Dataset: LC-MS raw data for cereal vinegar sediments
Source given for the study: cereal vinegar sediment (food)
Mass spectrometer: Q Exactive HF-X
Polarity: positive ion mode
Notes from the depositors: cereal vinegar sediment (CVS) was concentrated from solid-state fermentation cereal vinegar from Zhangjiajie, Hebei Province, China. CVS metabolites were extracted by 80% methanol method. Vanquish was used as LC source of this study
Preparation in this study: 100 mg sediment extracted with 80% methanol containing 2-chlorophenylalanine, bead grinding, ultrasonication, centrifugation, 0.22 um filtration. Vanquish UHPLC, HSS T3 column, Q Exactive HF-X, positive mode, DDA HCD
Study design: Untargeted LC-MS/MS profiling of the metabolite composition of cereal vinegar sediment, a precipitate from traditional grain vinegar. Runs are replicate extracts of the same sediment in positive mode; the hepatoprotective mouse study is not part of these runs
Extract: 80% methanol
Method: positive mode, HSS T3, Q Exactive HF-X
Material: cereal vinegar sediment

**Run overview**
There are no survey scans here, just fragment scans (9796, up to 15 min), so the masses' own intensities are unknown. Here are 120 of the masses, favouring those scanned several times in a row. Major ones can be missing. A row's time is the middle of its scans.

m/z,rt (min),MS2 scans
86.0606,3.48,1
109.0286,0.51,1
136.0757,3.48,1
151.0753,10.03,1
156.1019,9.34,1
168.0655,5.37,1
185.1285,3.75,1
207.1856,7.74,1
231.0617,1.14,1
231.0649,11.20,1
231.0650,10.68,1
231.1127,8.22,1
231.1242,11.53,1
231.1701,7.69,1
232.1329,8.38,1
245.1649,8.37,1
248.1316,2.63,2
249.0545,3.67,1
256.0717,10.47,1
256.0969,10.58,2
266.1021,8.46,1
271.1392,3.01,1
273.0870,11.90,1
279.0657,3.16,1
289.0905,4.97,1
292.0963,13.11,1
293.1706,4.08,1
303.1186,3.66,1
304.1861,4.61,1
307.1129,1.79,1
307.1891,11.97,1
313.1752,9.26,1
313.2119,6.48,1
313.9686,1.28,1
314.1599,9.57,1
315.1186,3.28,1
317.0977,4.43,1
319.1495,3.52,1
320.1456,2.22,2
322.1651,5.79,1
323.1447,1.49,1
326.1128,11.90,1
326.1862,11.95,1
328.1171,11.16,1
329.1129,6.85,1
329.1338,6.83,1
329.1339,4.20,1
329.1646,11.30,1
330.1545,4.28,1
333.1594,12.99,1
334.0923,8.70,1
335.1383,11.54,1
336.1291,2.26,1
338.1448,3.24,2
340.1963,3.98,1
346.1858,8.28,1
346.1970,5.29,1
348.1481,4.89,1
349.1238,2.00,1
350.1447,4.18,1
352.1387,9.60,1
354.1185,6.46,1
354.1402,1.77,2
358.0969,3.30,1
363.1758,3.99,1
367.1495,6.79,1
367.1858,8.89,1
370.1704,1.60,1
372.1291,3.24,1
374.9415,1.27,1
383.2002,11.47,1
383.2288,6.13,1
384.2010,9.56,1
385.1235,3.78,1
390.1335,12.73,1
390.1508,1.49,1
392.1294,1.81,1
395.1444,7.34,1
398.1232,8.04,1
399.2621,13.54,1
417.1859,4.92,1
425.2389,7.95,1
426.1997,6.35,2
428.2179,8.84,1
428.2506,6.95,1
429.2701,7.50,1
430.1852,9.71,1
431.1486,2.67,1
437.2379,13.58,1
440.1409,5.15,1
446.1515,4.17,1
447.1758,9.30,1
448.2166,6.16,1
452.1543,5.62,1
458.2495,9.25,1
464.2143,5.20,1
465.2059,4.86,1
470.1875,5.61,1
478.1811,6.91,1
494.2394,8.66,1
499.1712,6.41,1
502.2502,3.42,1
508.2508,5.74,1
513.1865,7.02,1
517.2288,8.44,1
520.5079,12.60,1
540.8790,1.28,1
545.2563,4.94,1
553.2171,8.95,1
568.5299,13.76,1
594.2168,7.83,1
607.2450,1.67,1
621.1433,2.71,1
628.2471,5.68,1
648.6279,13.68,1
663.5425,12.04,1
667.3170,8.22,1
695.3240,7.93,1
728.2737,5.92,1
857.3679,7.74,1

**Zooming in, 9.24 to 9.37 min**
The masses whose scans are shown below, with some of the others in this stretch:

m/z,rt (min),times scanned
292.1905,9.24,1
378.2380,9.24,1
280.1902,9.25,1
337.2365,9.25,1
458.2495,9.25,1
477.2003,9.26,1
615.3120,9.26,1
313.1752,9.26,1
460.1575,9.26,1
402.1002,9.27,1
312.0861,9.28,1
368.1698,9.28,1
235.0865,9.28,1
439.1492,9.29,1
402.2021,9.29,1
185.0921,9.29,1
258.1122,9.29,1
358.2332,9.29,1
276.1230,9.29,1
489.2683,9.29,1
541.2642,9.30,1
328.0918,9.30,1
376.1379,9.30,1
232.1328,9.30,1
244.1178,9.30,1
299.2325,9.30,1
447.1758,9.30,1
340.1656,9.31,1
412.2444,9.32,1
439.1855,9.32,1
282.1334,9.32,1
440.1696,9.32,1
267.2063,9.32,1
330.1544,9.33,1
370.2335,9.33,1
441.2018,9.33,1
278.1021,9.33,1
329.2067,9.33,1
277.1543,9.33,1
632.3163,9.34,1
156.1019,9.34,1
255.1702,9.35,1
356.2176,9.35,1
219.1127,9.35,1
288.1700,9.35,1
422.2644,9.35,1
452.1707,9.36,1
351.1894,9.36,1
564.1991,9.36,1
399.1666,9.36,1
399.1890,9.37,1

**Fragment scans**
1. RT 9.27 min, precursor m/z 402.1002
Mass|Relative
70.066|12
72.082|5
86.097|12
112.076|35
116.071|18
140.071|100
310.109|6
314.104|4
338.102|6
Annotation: Tentative formulas, best first: C20H20NO6S+, score 0.65. If right, neutral C20H19NO6S, [M+H]+. Under C20H20NO6S+: peaks explained: 314.104 C17H16NO5+, 310.109 C18H16NO4+, 140.071 C7H10NO2+, 116.071 C5H10NO2+, 112.076 C6H10NO+, 86.097 C5H12N+, 72.082 C4H10N+, 70.066 C4H8N+.

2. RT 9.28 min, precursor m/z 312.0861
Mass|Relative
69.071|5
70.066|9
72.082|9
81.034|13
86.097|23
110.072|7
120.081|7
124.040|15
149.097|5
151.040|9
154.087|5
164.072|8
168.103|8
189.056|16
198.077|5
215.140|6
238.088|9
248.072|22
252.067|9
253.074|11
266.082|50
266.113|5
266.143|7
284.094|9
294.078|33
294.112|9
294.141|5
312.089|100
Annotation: Composition C17H14NO5+; not identified further. Confidence 0.99.
Peaks: 312.089 = C17H14NO5+ (precursor) | 294.078 = C17H12NO4+ loss of H2O | 284.094 = C16H14NO4+ loss of CO | 266.082 = C16H12NO3+ loss of CH2O2 | 253.074 = C15H11NO3+• | 252.067 = C15H10NO3+ loss of C2H4O2 | 248.072 = C16H10NO2+ loss of CH2O2 + H2O | 238.088 = C15H12NO2+ loss of C2H2O3 | 189.056 = C11H9O3+ loss of C6H5NO2 | 164.072 = C9H10NO2+ loss of C8H4O3 | 151.040 = C8H7O3+ loss of C9H7NO2 | 124.040 = C6H6NO2+ loss of C11H8O3 | 81.034 = C5H5O+

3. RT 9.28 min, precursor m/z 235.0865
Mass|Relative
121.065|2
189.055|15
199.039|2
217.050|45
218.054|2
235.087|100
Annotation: Ion formula probably C15H11N2O+. The call may need more than this one scan.

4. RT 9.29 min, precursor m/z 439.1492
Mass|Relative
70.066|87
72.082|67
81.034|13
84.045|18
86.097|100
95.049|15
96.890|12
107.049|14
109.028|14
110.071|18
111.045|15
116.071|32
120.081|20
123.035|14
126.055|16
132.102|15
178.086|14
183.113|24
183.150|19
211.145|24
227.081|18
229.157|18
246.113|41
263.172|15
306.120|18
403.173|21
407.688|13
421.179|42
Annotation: Tentative formulas, best first: C15H27N4O9S+, score 0.10. Low-mass fragments fit 132.102 C6H14NO2+, 126.055 C6H8NO2+, 120.081 C8H10N+, 116.071 C5H10NO2+, 111.045 C6H7O2+, 110.071 C5H8N3+, 95.049 C6H7O+, 86.097 C5H12N+, 84.045 C4H6NO+, 81.034 C5H5O+, 72.082 C4H10N+, 70.066 C4H8N+. Often a marker: 120.081 (phenylalanine immonium), 110.071 (histidine immonium), 86.097 (leucine or isoleucine immonium); isomers are possible.

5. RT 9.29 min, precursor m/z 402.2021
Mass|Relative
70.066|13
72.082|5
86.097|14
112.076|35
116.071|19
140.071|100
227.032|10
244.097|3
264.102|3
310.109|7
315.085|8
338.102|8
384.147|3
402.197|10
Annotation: C21H28N3O5+; most likely C21H27N3O5 as [M+H]+. No structure assigned. Confidence 0.93. Class: Polypeptides.
Peaks: 310.109 = C18H16NO4+ | 140.071 = C7H10NO2+ | 116.071 = C5H10NO2+ | 112.076 = C6H10NO+ | 86.097 = C5H12N+ | 72.082 = C4H10N+ | 70.066 = C4H8N+
Chance of each structure for C21H27N3O5 [M+H]+: 0.20 CC(=O)N1CCCC1C(=O)NC(Cc1ccccc1)C(=O)N1CCCC1C(=O)O (in silico) | 0.80 other

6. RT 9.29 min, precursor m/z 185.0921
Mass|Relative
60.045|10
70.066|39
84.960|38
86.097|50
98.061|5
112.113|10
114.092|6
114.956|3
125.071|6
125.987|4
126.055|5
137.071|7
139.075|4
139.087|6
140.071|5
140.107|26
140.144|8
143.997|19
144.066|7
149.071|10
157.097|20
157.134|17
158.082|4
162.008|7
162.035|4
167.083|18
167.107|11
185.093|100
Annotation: Composition C8H13N2O3+; not identified further. Confidence 0.91.
Peaks: 185.093 = C8H13N2O3+ (precursor) | 167.083 = C8H11N2O2+ loss of H2O | 158.082 = C7H12NO3+ loss of HCN | 157.097 = C7H13N2O2+ loss of CO | 149.071 = C8H9N2O+ loss of 2 H2O | 144.066 = C6H10NO3+ loss of C2H3N | 140.071 = C7H10NO2+ loss of CH3NO | 139.087 = C7H11N2O+ loss of CH2O2 | 137.071 = C7H9N2O+ loss of CH4O2 | 126.055 = C6H8NO2+ loss of C2H5NO | 125.071 = C6H9N2O+ loss of C2H4O2 | 114.092 = C6H12NO+ loss of C2HNO2 | 98.061 = C5H8NO+ loss of C3H5NO2 | 86.097 = C5H12N+ loss of C3HNO3 | 70.066 = C4H8N+ loss of C4H5NO3 | 60.045 = C2H6NO+ loss of C6H7NO2

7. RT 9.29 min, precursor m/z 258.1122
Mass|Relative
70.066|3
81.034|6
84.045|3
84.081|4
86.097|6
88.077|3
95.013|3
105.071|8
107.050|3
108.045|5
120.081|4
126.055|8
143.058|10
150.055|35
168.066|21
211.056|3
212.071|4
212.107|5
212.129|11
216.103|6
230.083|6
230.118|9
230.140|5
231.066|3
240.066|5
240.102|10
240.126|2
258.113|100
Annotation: Composition C15H16NO3+; not identified further. Confidence 0.99.
Peaks: 258.113 = C15H16NO3+ (precursor) | 240.102 = C15H14NO2+ loss of H2O | 230.118 = C14H16NO2+ loss of CO | 230.083 = C13H12NO3+ loss of C2H4 | 216.103 = C13H14NO2+ loss of C2H2O | 212.107 = C14H14NO+ loss of CH2O2 | 212.071 = C13H10NO2+ loss of C2H6O | 168.066 = C8H10NO3+ loss of C7H6 | 150.055 = C8H8NO2+ loss of C7H8O | 126.055 = C6H8NO2+ loss of C9H8O | 120.081 = C8H10N+ loss of C7H6O3 | 108.045 = C6H6NO+ loss of C9H10O2 | 107.050 = C7H7O+ loss of C8H9NO2 | 105.071 = C8H9+ loss of C7H7NO3 | 95.013 = C5H3O2+ loss of C10H13NO | 88.077 = C4H10NO+ loss of C11H6O2 | 84.081 = C5H10N+ loss of C10H6O3 | 84.045 = C4H6NO+ loss of C11H10O2 | 81.034 = C5H5O+ loss of C10H11NO2 | 70.066 = C4H8N+ loss of C11H8O3

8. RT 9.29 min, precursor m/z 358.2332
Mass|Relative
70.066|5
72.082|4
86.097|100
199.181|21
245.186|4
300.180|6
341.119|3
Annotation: C17H32N3O5+; most likely C17H31N3O5 as [M+H]+. No structure assigned. Confidence 0.91.
Peaks: 199.181 = C11H23N2O+ loss of C6H9NO4 | 86.097 = C5H12N+ | 70.066 = C4H8N+

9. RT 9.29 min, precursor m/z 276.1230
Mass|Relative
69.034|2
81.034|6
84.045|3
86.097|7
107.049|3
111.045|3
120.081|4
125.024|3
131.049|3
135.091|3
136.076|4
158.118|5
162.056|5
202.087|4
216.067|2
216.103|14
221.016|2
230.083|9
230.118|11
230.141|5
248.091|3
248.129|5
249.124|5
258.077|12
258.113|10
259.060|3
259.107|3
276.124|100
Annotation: Composition C15H18NO4+; not identified further. Confidence 1.00. Class: Carboxylic acids and derivatives.
Peaks: 276.124 = C15H18NO4+ (precursor) | 258.113 = C15H16NO3+ loss of H2O | 248.129 = C14H18NO3+ loss of CO | 230.118 = C14H16NO2+ loss of CH2O2 | 230.083 = C13H12NO3+ loss of C2H6O | 216.103 = C13H14NO2+ loss of C2H4O2 | 216.067 = C12H10NO3+ loss of C3H8O | 202.087 = C12H12NO2+ loss of C3H6O2 | 162.056 = C9H8NO2+ loss of C6H10O2 | 136.076 = C8H10NO+ loss of C7H8O3 | 131.049 = C9H7O+ loss of C6H11NO3 | 125.024 = C6H5O3+ loss of C9H13NO | 120.081 = C8H10N+ loss of C7H8O4 | 111.045 = C6H7O2+ loss of C9H11NO2 | 107.049 = C7H7O+ loss of C8H11NO3 | 86.097 = C5H12N+ loss of C10H6O4 | 84.045 = C4H6NO+ loss of C11H12O3 | 81.034 = C5H5O+ loss of C10H13NO3 | 69.034 = C4H5O+

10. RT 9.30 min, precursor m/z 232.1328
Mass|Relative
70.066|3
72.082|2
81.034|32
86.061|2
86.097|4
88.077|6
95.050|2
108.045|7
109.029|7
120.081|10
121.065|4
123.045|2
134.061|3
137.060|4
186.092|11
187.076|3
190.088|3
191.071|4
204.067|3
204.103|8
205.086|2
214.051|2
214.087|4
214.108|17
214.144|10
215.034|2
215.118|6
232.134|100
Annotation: Composition C14H18NO2+; not identified further. Confidence 0.99.
Peaks: 232.134 = C14H18NO2+ (precursor) | 204.103 = C12H14NO2+ loss of C2H4 | 190.088 = C11H12NO2+ loss of C3H6 | 187.076 = C12H11O2+ loss of C2H7N | 186.092 = C12H12NO+ loss of C2H6O | 137.060 = C8H9O2+ loss of C6H9N | 134.061 = C8H8NO+ loss of C6H10O | 123.045 = C7H7O2+ loss of C7H11N | 121.065 = C8H9O+ loss of C6H9NO | 120.081 = C8H10N+ loss of C6H8O2 | 109.029 = C6H5O2+ loss of C8H13N | 108.045 = C6H6NO+ loss of C8H12O | 95.050 = C6H7O+ loss of C8H11NO | 88.077 = C4H10NO+ loss of C10H8O | 86.097 = C5H12N+ loss of C9H6O2 | 86.061 = C4H8NO+ loss of C10H10O | 81.034 = C5H5O+ loss of C9H13NO | 72.082 = C4H10N+ loss of C10H8O2 | 70.066 = C4H8N+ loss of C10H10O2

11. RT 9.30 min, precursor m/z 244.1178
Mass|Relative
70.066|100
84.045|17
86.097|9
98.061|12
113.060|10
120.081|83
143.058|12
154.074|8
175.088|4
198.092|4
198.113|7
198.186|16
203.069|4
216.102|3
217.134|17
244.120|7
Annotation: Composition C11H18NO5+; not identified further. Confidence 0.98. Class: Carboxylic acids and derivatives.
Peaks: 244.120 = C11H18NO5+ (precursor) | 198.113 = C10H16NO3+ loss of CH2O2 | 120.081 = C8H10N+ loss of C3H8O5 | 113.060 = C6H9O2+ loss of C5H9NO3 | 98.061 = C5H8NO+ loss of C6H10O4 | 86.097 = C5H12N+ loss of C6H6O5 | 84.045 = C4H6NO+ loss of C7H12O4 | 70.066 = C4H8N+ loss of C7H10O5

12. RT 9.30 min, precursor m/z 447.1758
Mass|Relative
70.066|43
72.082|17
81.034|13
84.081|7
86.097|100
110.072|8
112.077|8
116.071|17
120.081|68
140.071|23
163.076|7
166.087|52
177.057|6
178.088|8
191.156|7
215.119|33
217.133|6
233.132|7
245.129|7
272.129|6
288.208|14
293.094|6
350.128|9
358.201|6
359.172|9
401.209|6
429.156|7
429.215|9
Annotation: Tentative formulas, best first: C22H27N2O8+, score 0.65. If right, neutral C22H26N2O8, [M+H]+. Under C22H27N2O8+: fragment formulas: 272.129 C16H18NO3+, 245.129 C14H17N2O2+, 215.119 C13H15N2O+, 191.156 C12H19N2+, 178.088 C10H12NO2+, 166.087 C9H12NO2+, 163.076 C10H11O2+, 140.071 C7H10NO2+, 120.081 C8H10N+, 116.071 C5H10NO2+, 112.077 C6H10NO+, 86.097 C5H12N+, 84.081 C5H10N+, 81.034 C5H5O+, 72.082 C4H10N+, 70.066 C4H8N+.

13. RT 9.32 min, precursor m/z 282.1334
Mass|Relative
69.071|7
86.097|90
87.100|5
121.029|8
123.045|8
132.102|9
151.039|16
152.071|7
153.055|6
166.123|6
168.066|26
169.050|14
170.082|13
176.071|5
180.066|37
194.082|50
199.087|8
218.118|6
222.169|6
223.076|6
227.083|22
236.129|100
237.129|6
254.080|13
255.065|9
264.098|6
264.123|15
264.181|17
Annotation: C14H20NO5+; most likely C14H19NO5 as [M+H]+. No structure assigned. Confidence 0.94. Class: Carboxylic acids and derivatives.
Peaks: 236.129 = C13H18NO3+ loss of CH2O2 | 218.118 = C13H16NO2+ loss of CH2O2 + H2O | 194.082 = C10H12NO3+ loss of C4H8O2 | 180.066 = C9H10NO3+ loss of C5H10O2 | 176.071 = C10H10NO2+ loss of C4H10O3 | 170.082 = C8H12NO3+ loss of C6H8O2 | 169.050 = C8H9O4+ loss of C6H11NO | 168.066 = C8H10NO3+ loss of C6H10O2 | 166.123 = C10H16NO+ loss of C4H4O4 | 153.055 = C8H9O3+ loss of C6H11NO2 | 152.071 = C8H10NO2+ loss of C6H10O3 | 151.039 = C8H7O3+ loss of C6H13NO2 | 132.102 = C6H14NO2+ loss of C8H6O3 | 123.045 = C7H7O2+ loss of C7H13NO3 | 121.029 = C7H5O2+ loss of C7H15NO3 | 86.097 = C5H12N+ loss of C9H8O5 | 69.071 = C5H9+

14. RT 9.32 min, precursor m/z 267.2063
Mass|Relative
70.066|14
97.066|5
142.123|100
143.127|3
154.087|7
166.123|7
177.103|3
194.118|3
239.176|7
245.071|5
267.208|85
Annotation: Composition C15H27N2O2+; not identified further. Confidence 0.98.
Peaks: 267.208 = C15H27N2O2+ (precursor) | 239.176 = C13H23N2O2+ loss of C2H4 | 166.123 = C10H16NO+ loss of C5H11NO | 154.087 = C8H12NO2+ loss of C7H15N | 142.123 = C8H16NO+ loss of C7H11NO | 97.066 = C6H9O+ loss of C9H18N2O | 70.066 = C4H8N+ loss of C11H19NO2

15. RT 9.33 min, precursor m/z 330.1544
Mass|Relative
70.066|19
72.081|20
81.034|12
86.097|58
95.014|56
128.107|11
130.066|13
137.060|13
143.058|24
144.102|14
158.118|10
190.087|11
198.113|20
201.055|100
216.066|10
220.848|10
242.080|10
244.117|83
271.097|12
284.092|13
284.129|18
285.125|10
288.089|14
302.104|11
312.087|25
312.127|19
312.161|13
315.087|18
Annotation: Precursor loses C5H8O4 to 198.113. Low-mass fragments fit 158.118 C8H16NO2+, 144.102 C7H14NO2+, 130.066 C9H8N+, 128.107 C7H14NO+, 95.014 C5H3O2+, 86.097 C5H12N+, 81.034 C5H5O+, 72.081 C4H10N+, 70.066 C4H8N+. Often a marker: 86.097 (leucine or isoleucine immonium), 70.066 (proline immonium); isomers are possible.

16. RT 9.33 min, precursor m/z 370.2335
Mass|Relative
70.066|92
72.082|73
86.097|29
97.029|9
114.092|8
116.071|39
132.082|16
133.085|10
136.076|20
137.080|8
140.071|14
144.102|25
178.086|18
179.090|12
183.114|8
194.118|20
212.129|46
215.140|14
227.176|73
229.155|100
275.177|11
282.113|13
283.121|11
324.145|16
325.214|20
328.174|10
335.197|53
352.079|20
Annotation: C18H32N3O5+; most likely C18H31N3O5 as [M+H]+. No structure assigned. Confidence 0.77.
Peaks: 335.197 = C18H27N2O4+ loss of H2O + NH3 | 325.214 = C17H29N2O4+ loss of CH3NO | 275.177 = C16H23N2O2+ | 229.155 = C11H21N2O3+ loss of C7H11NO2 | 227.176 = C12H23N2O2+ loss of C6H9NO3 | 215.140 = C10H19N2O3+ loss of C8H13NO2 | 212.129 = C11H18NO3+ loss of C7H14N2O2 | 194.118 = C11H16NO2+ loss of C7H16N2O3 | 183.114 = C9H15N2O2+ loss of C9H17NO3 | 178.086 = C10H12NO2+ loss of C8H20N2O3 | 144.102 = C7H14NO2+ | 140.071 = C7H10NO2+ | 136.076 = C8H10NO+ | 132.082 = C9H10N+ | 116.071 = C5H10NO2+ | 114.092 = C6H12NO+ | 97.029 = C5H5O2+ | 86.097 = C5H12N+ | 72.082 = C4H10N+ | 70.066 = C4H8N+

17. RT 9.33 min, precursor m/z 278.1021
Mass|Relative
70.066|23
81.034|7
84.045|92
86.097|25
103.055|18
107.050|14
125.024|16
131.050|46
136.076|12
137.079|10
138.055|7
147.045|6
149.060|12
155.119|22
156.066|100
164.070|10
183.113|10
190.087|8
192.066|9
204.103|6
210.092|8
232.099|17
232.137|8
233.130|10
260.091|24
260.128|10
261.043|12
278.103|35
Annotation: Composition C14H16NO5+; not identified further. Confidence 1.00. Class: Carboxylic acids and derivatives.
Peaks: 278.103 = C14H16NO5+ (precursor) | 232.099 = C13H14NO3+ loss of CH2O2 | 204.103 = C12H14NO2+ loss of C2H2O3 | 192.066 = C10H10NO3+ loss of C4H6O2 | 190.087 = C11H12NO2+ loss of C3H4O3 | 164.070 = C9H10NO2+ loss of C5H6O3 | 156.066 = C7H10NO3+ loss of C7H6O2 | 149.060 = C9H9O2+ loss of C5H7NO3 | 147.045 = C9H7O2+ loss of C5H9NO3 | 138.055 = C7H8NO2+ loss of C7H8O3 | 136.076 = C8H10NO+ loss of C6H6O4 | 131.050 = C9H7O+ loss of C5H9NO4 | 125.024 = C6H5O3+ loss of C8H11NO2 | 107.050 = C7H7O+ loss of C7H9NO4 | 103.055 = C8H7+ loss of C6H9NO5 | 84.045 = C4H6NO+ loss of C10H10O4 | 81.034 = C5H5O+ loss of C9H11NO4 | 70.066 = C4H8N+

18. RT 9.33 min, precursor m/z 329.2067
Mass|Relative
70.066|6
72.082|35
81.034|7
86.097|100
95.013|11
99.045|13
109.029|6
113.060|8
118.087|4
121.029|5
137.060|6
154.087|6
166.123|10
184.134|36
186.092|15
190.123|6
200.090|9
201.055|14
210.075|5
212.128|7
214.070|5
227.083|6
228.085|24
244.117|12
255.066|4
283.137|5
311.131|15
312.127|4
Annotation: C16H29N2O5+; most likely C16H28N2O5 as [M+H]+. No structure assigned. Confidence 0.95. Class: Carboxylic acids and derivatives.
Peaks: 212.128 = C11H18NO3+ loss of C5H11NO2 | 184.134 = C10H18NO2+ loss of C6H11NO3 | 166.123 = C10H16NO+ loss of C6H13NO4 | 154.087 = C8H12NO2+ loss of C8H17NO3 | 137.060 = C8H9O2+ loss of C8H20N2O3 | 121.029 = C7H5O2+ | 118.087 = C5H12NO2+ | 113.060 = C6H9O2+ | 109.029 = C6H5O2+ | 99.045 = C5H7O2+ | 95.013 = C5H3O2+ | 86.097 = C5H12N+ | 81.034 = C5H5O+ | 72.082 = C4H10N+ | 70.066 = C4H8N+

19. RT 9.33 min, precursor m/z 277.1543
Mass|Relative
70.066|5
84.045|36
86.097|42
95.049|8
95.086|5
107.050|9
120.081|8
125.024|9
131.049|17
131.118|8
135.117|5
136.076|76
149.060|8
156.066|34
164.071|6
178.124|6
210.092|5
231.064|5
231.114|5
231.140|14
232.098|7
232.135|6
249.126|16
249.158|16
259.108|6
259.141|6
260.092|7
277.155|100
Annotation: Composition C15H21N2O3+; not identified further. Confidence 1.00. Class: Carboxylic acids and derivatives.
Peaks: 277.155 = C15H21N2O3+ (precursor) | 232.135 = C14H18NO2+ loss of CH3NO | 232.098 = C13H14NO3+ loss of C2H7N | 231.114 = C13H15N2O2+ loss of C2H6O | 210.092 = C14H12NO+ | 178.124 = C11H16NO+ loss of C4H5NO2 | 164.071 = C9H10NO2+ loss of C6H11NO | 156.066 = C7H10NO3+ loss of C8H11N | 149.060 = C9H9O2+ loss of C6H12N2O | 136.076 = C8H10NO+ loss of C7H11NO2 | 135.117 = C10H15+ loss of C5H6N2O3 | 131.118 = C6H15N2O+ loss of C9H6O2 | 131.049 = C9H7O+ loss of C6H14N2O2 | 125.024 = C6H5O3+ loss of C9H16N2 | 120.081 = C8H10N+ loss of C7H11NO3 | 107.050 = C7H7O+ loss of C8H14N2O2 | 95.086 = C7H11+ loss of C8H10N2O3 | 95.049 = C6H7O+ loss of C9H14N2O2 | 86.097 = C5H12N+ loss of C10H9NO3 | 84.045 = C4H6NO+ loss of C11H15NO2 | 70.066 = C4H8N+

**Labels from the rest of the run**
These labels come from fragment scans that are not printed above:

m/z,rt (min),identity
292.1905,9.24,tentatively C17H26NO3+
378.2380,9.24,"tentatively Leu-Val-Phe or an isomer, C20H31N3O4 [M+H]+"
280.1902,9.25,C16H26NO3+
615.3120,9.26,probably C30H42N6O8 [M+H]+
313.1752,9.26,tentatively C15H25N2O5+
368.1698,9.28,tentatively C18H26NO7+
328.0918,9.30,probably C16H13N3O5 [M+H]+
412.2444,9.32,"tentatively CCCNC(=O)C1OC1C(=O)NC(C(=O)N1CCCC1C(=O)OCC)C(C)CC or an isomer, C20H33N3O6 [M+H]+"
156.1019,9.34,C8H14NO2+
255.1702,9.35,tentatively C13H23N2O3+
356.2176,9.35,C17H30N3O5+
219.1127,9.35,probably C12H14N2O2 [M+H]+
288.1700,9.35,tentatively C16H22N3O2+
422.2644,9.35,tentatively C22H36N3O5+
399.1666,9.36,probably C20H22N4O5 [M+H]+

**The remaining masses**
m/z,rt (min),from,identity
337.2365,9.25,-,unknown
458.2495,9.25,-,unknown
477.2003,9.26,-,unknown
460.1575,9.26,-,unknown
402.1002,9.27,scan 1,unknown
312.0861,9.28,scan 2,C17H14NO5+
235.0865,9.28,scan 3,tentatively C15H11N2O+
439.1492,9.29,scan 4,unknown
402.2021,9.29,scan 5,probably C21H27N3O5 [M+H]+
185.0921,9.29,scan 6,C8H13N2O3+
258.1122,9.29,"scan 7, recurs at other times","C15H16NO3+ (perhaps background, or a peak's tail)"
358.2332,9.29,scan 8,probably C17H31N3O5 [M+H]+
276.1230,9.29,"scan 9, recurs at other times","C15H18NO4+ (perhaps background, or a peak's tail)"
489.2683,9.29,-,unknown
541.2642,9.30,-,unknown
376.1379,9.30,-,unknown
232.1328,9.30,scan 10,C14H18NO2+
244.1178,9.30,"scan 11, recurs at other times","C11H18NO5+ (perhaps background, or a peak's tail)"
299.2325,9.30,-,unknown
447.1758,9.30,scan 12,unknown
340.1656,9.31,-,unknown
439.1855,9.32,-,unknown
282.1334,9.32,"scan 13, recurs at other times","probably C14H19NO5 [M+H]+ (perhaps background, or a peak's tail)"
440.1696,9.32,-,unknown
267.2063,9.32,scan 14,C15H27N2O2+
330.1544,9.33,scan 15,unknown
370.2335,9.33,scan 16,probably C18H31N3O5 [M+H]+
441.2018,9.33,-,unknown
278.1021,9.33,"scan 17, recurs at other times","C14H16NO5+ (perhaps background, or a peak's tail)"
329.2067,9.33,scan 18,probably C16H28N2O5 [M+H]+
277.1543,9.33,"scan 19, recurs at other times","C15H21N2O3+ (perhaps background, or a peak's tail)"
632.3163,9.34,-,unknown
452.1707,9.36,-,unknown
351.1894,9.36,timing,probably [M+Na]+ of the molecule that gives 329.2067 (C16H28N2O5)
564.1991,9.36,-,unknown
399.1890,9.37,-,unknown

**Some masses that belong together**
- At 9.33 min, 2 masses probably come from one molecule, C16H28N2O5: 329.2067 [M+H]+ and 351.1894 [M+Na]+.